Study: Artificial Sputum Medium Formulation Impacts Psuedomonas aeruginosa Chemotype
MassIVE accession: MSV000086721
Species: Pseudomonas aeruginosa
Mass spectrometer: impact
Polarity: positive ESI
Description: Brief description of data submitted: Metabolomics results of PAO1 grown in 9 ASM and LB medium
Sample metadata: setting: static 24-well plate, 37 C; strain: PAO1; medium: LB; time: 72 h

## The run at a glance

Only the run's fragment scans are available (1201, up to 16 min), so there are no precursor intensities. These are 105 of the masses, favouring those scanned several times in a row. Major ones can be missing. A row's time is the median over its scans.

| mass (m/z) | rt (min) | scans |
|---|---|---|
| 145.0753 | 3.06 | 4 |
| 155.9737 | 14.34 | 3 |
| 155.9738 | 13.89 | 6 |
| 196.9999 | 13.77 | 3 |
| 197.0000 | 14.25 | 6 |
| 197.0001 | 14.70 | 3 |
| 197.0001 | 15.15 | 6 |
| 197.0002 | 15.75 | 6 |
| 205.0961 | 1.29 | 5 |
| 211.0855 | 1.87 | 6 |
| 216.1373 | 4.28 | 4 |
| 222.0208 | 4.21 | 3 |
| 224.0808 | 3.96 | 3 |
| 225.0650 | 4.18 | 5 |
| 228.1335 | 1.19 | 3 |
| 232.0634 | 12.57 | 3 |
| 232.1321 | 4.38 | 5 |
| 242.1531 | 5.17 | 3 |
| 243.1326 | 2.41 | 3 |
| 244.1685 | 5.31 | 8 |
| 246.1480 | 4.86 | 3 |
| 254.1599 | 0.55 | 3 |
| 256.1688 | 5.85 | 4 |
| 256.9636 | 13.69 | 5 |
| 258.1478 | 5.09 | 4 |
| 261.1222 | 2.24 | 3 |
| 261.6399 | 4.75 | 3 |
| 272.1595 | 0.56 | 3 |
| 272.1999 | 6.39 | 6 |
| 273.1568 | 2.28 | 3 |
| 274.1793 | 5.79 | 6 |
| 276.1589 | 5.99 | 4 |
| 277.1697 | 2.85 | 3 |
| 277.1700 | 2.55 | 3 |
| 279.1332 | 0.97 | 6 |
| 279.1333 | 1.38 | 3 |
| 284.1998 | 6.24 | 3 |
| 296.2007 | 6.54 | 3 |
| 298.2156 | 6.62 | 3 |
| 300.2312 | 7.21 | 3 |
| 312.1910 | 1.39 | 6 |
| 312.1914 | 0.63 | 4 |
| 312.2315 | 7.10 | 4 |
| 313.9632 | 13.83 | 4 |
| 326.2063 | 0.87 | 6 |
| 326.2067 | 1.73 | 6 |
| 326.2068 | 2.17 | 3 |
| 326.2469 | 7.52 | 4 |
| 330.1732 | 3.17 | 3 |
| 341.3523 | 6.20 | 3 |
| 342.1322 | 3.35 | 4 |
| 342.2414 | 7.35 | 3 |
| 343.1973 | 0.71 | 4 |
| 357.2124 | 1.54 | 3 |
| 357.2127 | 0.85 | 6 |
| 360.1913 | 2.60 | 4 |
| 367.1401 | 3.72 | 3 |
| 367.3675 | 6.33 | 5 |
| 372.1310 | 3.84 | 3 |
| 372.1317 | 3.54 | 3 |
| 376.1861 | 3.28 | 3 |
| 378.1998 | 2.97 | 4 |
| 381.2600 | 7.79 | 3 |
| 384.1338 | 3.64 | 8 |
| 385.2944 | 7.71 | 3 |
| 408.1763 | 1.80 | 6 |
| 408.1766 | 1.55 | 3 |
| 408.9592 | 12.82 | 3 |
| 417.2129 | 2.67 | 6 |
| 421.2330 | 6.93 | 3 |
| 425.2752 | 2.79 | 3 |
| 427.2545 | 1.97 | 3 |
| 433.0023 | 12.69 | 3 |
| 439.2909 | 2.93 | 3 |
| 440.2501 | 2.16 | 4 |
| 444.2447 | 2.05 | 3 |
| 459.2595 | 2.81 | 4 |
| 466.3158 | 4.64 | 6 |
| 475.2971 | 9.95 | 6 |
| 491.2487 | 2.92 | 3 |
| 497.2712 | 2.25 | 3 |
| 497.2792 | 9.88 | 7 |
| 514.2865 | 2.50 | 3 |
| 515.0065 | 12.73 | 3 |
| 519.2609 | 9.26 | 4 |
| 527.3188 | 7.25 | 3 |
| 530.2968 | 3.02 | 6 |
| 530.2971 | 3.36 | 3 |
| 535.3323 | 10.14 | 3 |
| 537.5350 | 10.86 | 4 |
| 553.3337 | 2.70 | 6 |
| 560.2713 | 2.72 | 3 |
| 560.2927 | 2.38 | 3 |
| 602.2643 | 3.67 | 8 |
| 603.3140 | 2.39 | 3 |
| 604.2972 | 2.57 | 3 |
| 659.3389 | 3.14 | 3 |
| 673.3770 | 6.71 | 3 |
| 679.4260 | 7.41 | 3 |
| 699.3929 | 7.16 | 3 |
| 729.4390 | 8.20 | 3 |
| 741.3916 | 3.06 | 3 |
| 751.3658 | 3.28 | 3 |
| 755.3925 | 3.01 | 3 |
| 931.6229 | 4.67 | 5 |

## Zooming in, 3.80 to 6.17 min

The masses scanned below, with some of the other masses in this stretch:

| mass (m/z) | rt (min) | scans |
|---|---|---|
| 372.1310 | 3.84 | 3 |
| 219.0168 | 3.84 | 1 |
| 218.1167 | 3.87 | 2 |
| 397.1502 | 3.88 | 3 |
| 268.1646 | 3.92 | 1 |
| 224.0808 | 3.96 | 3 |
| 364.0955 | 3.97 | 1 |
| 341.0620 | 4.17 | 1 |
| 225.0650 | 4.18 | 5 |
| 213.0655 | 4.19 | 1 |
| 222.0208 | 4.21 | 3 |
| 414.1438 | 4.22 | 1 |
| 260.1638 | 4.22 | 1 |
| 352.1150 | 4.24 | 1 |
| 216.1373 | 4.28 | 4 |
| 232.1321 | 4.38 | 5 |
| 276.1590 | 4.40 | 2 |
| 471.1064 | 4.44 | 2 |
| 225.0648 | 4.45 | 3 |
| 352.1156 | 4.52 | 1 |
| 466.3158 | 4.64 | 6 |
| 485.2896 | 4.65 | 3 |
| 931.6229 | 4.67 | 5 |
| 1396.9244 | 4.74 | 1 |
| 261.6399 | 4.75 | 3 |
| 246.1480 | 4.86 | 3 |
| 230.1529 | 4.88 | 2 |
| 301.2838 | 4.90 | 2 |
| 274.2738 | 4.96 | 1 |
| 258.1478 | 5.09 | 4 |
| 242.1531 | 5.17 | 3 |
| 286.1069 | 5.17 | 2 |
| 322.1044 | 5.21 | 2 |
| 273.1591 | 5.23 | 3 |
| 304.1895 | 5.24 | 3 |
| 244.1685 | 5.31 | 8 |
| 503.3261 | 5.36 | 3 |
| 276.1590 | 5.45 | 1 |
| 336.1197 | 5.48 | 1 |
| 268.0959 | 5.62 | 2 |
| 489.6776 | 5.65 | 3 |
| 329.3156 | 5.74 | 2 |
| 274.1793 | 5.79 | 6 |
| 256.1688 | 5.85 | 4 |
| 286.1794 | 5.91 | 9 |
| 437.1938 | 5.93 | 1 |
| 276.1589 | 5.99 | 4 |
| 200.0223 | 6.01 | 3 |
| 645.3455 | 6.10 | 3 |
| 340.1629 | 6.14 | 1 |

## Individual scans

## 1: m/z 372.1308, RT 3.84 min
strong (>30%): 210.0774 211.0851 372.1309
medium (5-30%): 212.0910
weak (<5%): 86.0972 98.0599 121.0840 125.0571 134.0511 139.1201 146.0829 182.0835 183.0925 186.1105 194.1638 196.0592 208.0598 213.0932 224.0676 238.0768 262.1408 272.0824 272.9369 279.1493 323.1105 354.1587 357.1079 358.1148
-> [M+H]+ of C20H16F3N3O; best candidate, uncertain: O=C(Nc1cccc(C(F)(F)F)c1)c1ccccc1NCc1ccncc1. This scan alone may not settle the call. Confidence 0.62.
Chance of each structure for C20H16F3N3O [M+H]+: O=C(Nc1cccc(C(F)(F)F)c1)c1ccccc1NCc1ccncc1, p=62% | none of these, p=38%
Assigned peaks: 183.0925 C9H12FN2O+ | 210.0774 C13H10N2O+• | 211.0851 C13H11N2O+ | 224.0676 C12H9F3N+ | 358.1148 C19H15F3N3O+ (CH2 lost) | 372.1309 precursor

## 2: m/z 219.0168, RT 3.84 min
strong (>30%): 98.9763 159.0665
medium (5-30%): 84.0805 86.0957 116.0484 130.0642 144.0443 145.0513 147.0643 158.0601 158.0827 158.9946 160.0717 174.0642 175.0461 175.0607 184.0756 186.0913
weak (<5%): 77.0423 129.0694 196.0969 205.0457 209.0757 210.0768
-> Likely inorganic or metal-containing ion. This scan alone may not settle the call. Confidence 0.78.

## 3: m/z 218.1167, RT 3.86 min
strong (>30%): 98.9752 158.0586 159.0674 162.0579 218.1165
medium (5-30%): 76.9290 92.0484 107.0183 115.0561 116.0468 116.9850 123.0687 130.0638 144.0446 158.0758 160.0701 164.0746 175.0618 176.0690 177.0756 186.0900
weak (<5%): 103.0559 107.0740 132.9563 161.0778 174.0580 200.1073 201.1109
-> Ion C13H16NO2+, likely [M+H]+ of C13H15NO2; structure open. This scan alone may not settle the call. Confidence 0.91.
Chance of each structure for C13H15NO2 [M+H]+: 2-butyl-1-hydroxyquinolin-4-one, CCCCc1cc(=O)c2ccccc2n1O, p=13% | CC(C)Cc1cc(=O)c2ccccc2n1O (in silico), p=5% | none of these, p=82%
Assigned peaks: 92.0484 C6H6N+ | 130.0638 C9H8N+ (C4H8O2 lost) | 144.0446 C9H6NO+ (C4H10O lost) | 158.0586 C10H8NO+ (C3H8O lost) | 159.0674 C10H9NO+• | 175.0618 C10H9NO2+• | 186.0900 C12H12NO+ (CH4O lost) | 218.1165 precursor

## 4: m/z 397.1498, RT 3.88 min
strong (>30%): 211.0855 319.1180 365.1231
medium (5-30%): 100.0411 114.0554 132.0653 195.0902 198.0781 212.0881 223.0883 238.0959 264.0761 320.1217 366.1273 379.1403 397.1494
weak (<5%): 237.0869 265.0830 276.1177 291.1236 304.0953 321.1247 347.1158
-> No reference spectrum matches. No confident formula. Neutral losses: CH4O to 365.1231. By mass alone: 132.0653 C5H10NO3+.

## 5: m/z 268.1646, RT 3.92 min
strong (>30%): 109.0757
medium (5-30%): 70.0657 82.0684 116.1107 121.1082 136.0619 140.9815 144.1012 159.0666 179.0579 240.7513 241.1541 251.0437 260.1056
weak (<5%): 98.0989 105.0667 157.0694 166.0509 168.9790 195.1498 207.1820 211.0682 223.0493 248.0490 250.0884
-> Ion C13H22N3O3+, likely [M+H]+ of C13H21N3O3; structure open. Confidence 0.70.
Assigned peaks: 70.0657 C4H8N+ | 109.0757 C6H9N2+ | 144.1012 C7H14NO2+ | 241.1541 C12H21N2O3+ (HCN lost)

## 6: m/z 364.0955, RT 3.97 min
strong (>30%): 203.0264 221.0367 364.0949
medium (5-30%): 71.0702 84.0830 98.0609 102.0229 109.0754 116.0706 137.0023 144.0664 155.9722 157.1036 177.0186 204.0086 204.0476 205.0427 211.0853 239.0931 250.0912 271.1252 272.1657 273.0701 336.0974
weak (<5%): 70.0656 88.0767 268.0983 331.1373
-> Tentative composition C16H18N3O5S+. Confidence 0.57.
Assigned peaks: 70.0656 C4H8N+ | 109.0754 C6H9N2+ | 116.0706 C5H10NO2+ | 177.0186 C9H5O4+ | 203.0264 C10H7N2OS+ | 204.0476 C11H10NOS+ | 205.0427 C10H9N2OS+ | 211.0853 C13H11N2O+ | 221.0367 C10H9N2O2S+ | 268.0983 C13H18NO3S+ (C3N2O2 lost) | 364.0949 precursor

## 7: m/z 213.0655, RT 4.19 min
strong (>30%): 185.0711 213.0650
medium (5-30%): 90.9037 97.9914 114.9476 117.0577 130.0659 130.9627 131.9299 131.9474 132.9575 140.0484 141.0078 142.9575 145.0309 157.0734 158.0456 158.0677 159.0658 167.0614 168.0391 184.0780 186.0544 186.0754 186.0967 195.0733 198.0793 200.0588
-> Ion C12H9N2O2+, likely [M+H]+ of C12H8N2O2; structure open.

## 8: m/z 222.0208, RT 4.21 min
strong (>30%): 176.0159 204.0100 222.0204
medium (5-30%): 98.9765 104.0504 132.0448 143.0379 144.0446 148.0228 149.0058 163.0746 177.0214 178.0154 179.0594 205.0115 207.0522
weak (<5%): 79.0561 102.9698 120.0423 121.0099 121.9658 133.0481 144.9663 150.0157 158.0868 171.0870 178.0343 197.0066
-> Ion C10H8NO3S+, likely [M+H]+ of C10H7NO3S; structure open. This scan alone may not settle the call. Confidence 0.77.
Chance of each structure for C10H7NO3S [M+H]+: Aeruginoic acid, O=C(O)c1csc(-c2ccccc2O)n1, p=14% | none of these, p=86%
Assigned peaks: 132.0448 C8H6NO+ (C2H2O2S lost) | 144.0446 C9H6NO+ (CH2O2S lost) | 149.0058 C8H5OS+ (C2H3NO2 lost) | 176.0159 C9H6NOS+ (CH2O2 lost) | 204.0100 C10H6NO2S+ (H2O lost) | 222.0204 precursor

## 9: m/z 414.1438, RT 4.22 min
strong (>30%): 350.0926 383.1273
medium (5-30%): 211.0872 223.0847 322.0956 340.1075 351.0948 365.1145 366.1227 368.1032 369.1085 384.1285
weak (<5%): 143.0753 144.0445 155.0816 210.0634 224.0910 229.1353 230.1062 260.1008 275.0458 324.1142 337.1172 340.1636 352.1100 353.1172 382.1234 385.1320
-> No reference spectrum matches. Tentative formulas, best first: C21H21FN3O5+, score 0.39. Neutral losses: C2H6O to 368.1032.

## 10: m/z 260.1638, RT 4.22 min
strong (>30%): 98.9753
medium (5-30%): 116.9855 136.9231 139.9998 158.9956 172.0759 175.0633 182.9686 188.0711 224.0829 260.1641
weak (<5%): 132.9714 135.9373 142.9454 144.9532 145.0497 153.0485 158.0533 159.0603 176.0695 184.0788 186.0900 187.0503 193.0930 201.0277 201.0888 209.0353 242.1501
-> Reads as calcium adduct ion (CaC10H26N3O2+). Confidence 0.60.

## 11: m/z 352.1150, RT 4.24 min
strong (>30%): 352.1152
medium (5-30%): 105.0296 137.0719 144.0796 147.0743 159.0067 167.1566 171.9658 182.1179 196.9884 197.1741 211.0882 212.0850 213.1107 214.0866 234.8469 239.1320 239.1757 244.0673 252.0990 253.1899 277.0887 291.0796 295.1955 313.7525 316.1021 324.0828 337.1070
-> Tentative composition C18H19NNaO5+. This scan alone may not settle the call.

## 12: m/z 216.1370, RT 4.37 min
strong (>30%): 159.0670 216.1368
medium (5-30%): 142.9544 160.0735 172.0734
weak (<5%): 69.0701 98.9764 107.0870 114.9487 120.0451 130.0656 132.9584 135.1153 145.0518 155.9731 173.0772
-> [M+H]+ of C14H17NO; best candidate, uncertain: Pseudane V, CCCCCc1cc(=O)c2ccccc2[nH]1. This scan alone may not settle the call. Confidence 0.55.
Chance of each structure for C14H17NO [M+H]+: Pseudane V, CCCCCc1cc(=O)c2ccccc2[nH]1, p=55% | 2-isopentylquinoline-4-one, CC(C)CCc1cc(=O)c2ccccc2[nH]1, p=7% | none of these, p=38%
Assigned peaks: 159.0670 C10H9NO+• | 216.1368 precursor

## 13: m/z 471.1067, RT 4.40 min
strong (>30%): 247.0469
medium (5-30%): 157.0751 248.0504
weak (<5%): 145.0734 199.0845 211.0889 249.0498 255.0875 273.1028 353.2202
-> Tentative composition C26H16N4NaO4+. Confidence 0.55.
Assigned peaks: 157.0751 C10H9N2+ | 247.0469 C13H8N2NaO2+

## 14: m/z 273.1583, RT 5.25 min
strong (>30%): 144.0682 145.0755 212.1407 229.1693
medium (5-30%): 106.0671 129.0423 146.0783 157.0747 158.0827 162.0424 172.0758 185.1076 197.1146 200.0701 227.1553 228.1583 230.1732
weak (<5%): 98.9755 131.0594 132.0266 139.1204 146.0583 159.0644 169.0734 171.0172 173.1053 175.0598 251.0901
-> Composition C16H21N2O2+; not identified further. Confidence 0.96.
Assigned peaks: 131.0594 C8H7N2+ | 144.0682 C9H8N2+• | 145.0755 C9H9N2+ | 157.0747 C10H9N2+ | 158.0827 C10H10N2+• | 172.0758 C11H10NO+ | 185.1076 C12H13N2+ (C4H8O2 lost) | 200.0701 C12H10NO2+ (C4H11N lost) | 229.1693 C15H21N2+ (CO2 lost)

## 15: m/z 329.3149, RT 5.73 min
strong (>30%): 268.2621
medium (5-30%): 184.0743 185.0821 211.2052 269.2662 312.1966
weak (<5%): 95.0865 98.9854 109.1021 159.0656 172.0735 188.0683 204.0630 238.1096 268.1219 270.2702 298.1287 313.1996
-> Tentatively N,N-dimethyl-3-(tetradecanoylamino)propan-1-amine oxide, CCCCCCCCCCCCCC(=O)NCCC[N+](C)(C)[O-] or a related isomer (C19H40N2O2, [M+H]+). Confidence 0.56.
Assigned peaks: 211.2052 C14H27O+ | 268.2621 C17H34NO+ (C2H7NO lost)

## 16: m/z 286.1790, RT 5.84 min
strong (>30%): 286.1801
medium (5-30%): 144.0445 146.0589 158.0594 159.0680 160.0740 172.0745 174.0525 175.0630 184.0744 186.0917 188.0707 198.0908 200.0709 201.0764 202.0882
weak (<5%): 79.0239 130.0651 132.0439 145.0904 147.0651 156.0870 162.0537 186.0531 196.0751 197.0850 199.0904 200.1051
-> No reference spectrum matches. No confident formula. By mass alone: 130.0651 C9H8N+.

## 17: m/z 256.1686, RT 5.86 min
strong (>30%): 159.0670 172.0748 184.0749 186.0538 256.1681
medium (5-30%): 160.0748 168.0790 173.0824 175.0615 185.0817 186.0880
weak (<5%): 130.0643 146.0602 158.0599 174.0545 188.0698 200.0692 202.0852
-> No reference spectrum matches. Tentative formulas, best first: C17H22NO+, score 0.93. The first would be C17H21NO as [M+H]+. If C17H22NO+: fragments: 184.0749 C12H10NO+, 172.0748 C11H10NO+, 160.0748 C10H10NO+, 146.0602 C9H8NO+.

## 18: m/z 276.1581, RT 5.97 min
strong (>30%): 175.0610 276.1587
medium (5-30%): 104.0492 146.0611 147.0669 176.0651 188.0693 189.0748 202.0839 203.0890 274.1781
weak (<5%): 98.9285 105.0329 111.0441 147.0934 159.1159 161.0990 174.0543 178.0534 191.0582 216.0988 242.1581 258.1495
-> Composition C16H22NO3+; not identified further. This scan alone may not settle the call. Much of the strong signal is not assigned to this ion.

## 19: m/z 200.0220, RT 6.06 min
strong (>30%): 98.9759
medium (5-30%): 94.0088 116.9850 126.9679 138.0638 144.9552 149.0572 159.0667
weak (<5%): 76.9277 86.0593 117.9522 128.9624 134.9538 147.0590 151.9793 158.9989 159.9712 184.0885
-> Likely inorganic or metal-containing ion. Confidence 0.80.

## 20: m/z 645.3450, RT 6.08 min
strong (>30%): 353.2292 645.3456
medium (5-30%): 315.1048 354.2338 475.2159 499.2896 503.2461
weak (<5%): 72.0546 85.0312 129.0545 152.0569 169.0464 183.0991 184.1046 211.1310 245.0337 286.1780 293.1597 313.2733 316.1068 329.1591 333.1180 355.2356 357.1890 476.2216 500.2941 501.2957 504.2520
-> Ion C30H54NaO13+, likely [M+Na]+ of C30H54O13; structure open. Confidence 0.79.
Chance of each structure for C30H54O13 [M+Na]+: CCCCCCCC(CC(=O)O)OC(=O)CC(CCCCC)OC1OC(C)C(O)C(O)C1OC1OC(C)C(O)C(O)C1O, p=39% | CCCCCCCC(CC(=O)OC(CCCCC)CC(=O)O)OC1OC(C)C(O)C(O)C1OC1OC(C)C(O)C(O)C1O, p=5% | none of these, p=56%
Assigned peaks: 183.0991 C8H16NaO3+ | 315.1048 C12H20NaO8+ | 329.1591 C16H25O7+ | 333.1180 C14H21O9+ | 353.2292 C18H34NaO5+ | 475.2159 C22H35O11+ | 499.2896 C26H43O9+ | 645.3456 precursor

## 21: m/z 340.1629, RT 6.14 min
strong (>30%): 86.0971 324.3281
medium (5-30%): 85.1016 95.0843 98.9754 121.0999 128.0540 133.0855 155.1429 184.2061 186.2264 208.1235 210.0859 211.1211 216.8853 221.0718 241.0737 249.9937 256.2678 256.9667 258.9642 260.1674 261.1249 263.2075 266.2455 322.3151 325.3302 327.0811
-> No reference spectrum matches. No confident formula. By mass alone: 155.1429 C10H19O+, 133.0855 C6H13O3+, 85.1016 C6H13+.

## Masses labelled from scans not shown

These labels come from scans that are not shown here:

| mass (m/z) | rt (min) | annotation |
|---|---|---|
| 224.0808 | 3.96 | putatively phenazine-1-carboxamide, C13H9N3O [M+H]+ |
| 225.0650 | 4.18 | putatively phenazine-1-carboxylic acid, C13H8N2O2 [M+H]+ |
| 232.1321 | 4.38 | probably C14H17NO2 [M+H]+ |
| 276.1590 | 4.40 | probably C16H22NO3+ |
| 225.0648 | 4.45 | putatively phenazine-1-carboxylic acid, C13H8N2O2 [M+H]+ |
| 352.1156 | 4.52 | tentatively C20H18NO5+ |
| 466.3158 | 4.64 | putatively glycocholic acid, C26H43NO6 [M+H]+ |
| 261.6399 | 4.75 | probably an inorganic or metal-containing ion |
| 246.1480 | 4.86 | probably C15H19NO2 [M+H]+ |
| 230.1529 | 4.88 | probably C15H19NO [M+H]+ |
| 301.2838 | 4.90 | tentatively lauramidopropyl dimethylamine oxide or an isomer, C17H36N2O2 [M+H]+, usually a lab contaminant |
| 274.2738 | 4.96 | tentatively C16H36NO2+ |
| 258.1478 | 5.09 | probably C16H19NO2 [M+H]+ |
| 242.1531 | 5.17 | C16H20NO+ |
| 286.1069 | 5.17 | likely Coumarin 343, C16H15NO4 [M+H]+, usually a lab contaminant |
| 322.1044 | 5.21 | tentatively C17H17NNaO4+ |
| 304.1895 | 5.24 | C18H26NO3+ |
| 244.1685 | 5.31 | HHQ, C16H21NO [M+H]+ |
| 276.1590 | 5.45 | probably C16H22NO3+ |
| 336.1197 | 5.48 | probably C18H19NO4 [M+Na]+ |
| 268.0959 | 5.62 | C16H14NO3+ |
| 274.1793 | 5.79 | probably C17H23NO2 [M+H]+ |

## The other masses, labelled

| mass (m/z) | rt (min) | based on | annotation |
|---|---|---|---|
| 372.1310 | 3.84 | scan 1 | tentatively O=C(Nc1cccc(C(F)(F)F)c1)c1ccccc1NCc1ccncc1, C20H16F3N3O [M+H]+ |
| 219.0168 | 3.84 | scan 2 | probably an inorganic or metal-containing ion |
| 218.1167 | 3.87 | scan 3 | probably C13H15NO2 [M+H]+ |
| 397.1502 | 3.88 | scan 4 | unassigned |
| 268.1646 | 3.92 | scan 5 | probably C13H21N3O3 [M+H]+ |
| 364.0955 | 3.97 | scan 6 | tentatively C16H18N3O5S+ |
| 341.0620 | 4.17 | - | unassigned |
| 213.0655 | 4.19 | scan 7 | probably C12H8N2O2 [M+H]+ |
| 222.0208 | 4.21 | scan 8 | probably C10H7NO3S [M+H]+ |
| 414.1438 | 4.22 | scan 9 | unassigned |
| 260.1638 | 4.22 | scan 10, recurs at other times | probably a calcium adduct ion (perhaps background, or a peak's tail) |
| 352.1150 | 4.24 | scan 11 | tentatively C18H19NNaO5+ |
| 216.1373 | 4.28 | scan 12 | tentatively Pseudane V, C14H17NO [M+H]+ |
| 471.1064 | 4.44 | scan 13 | tentatively C26H16N4NaO4+ |
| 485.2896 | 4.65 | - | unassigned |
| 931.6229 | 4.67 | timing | probably [2M+H]+ of the molecule that gives 466.3158 (putatively glycocholic acid) |
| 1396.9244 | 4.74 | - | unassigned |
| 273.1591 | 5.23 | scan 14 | C16H21N2O2+ |
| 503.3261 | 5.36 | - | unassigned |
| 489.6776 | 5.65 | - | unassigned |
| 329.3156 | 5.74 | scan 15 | tentatively N,N-dimethyl-3-(tetradecanoylamino)propan-1-amine oxide or an isomer, C19H40N2O2 [M+H]+, usually a lab contaminant |
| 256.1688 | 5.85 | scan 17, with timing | probably [M+H-H2O]+ of the molecule that gives 274.1793 (C17H23NO2) |
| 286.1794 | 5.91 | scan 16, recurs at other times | unassigned (perhaps background, or a peak's tail) |
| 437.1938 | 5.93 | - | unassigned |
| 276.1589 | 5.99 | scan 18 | probably C16H22NO3+ (the spectrum may be mixed) |
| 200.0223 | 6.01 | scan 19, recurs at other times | probably an inorganic or metal-containing ion (perhaps background, or a peak's tail) |
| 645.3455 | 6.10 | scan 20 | probably C30H54O13 [M+Na]+ |
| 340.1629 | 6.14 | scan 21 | unassigned |

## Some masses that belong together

- At 4.64 min, 2 masses probably come from one molecule, putatively glycocholic acid (C26H43NO6): 466.3158 [M+H]+ and 931.6229 [2M+H]+.
- At 5.79 min, 2 masses probably come from one molecule, C17H23NO2: 274.1793 [M+H]+ and 256.1688 [M+H-H2O]+.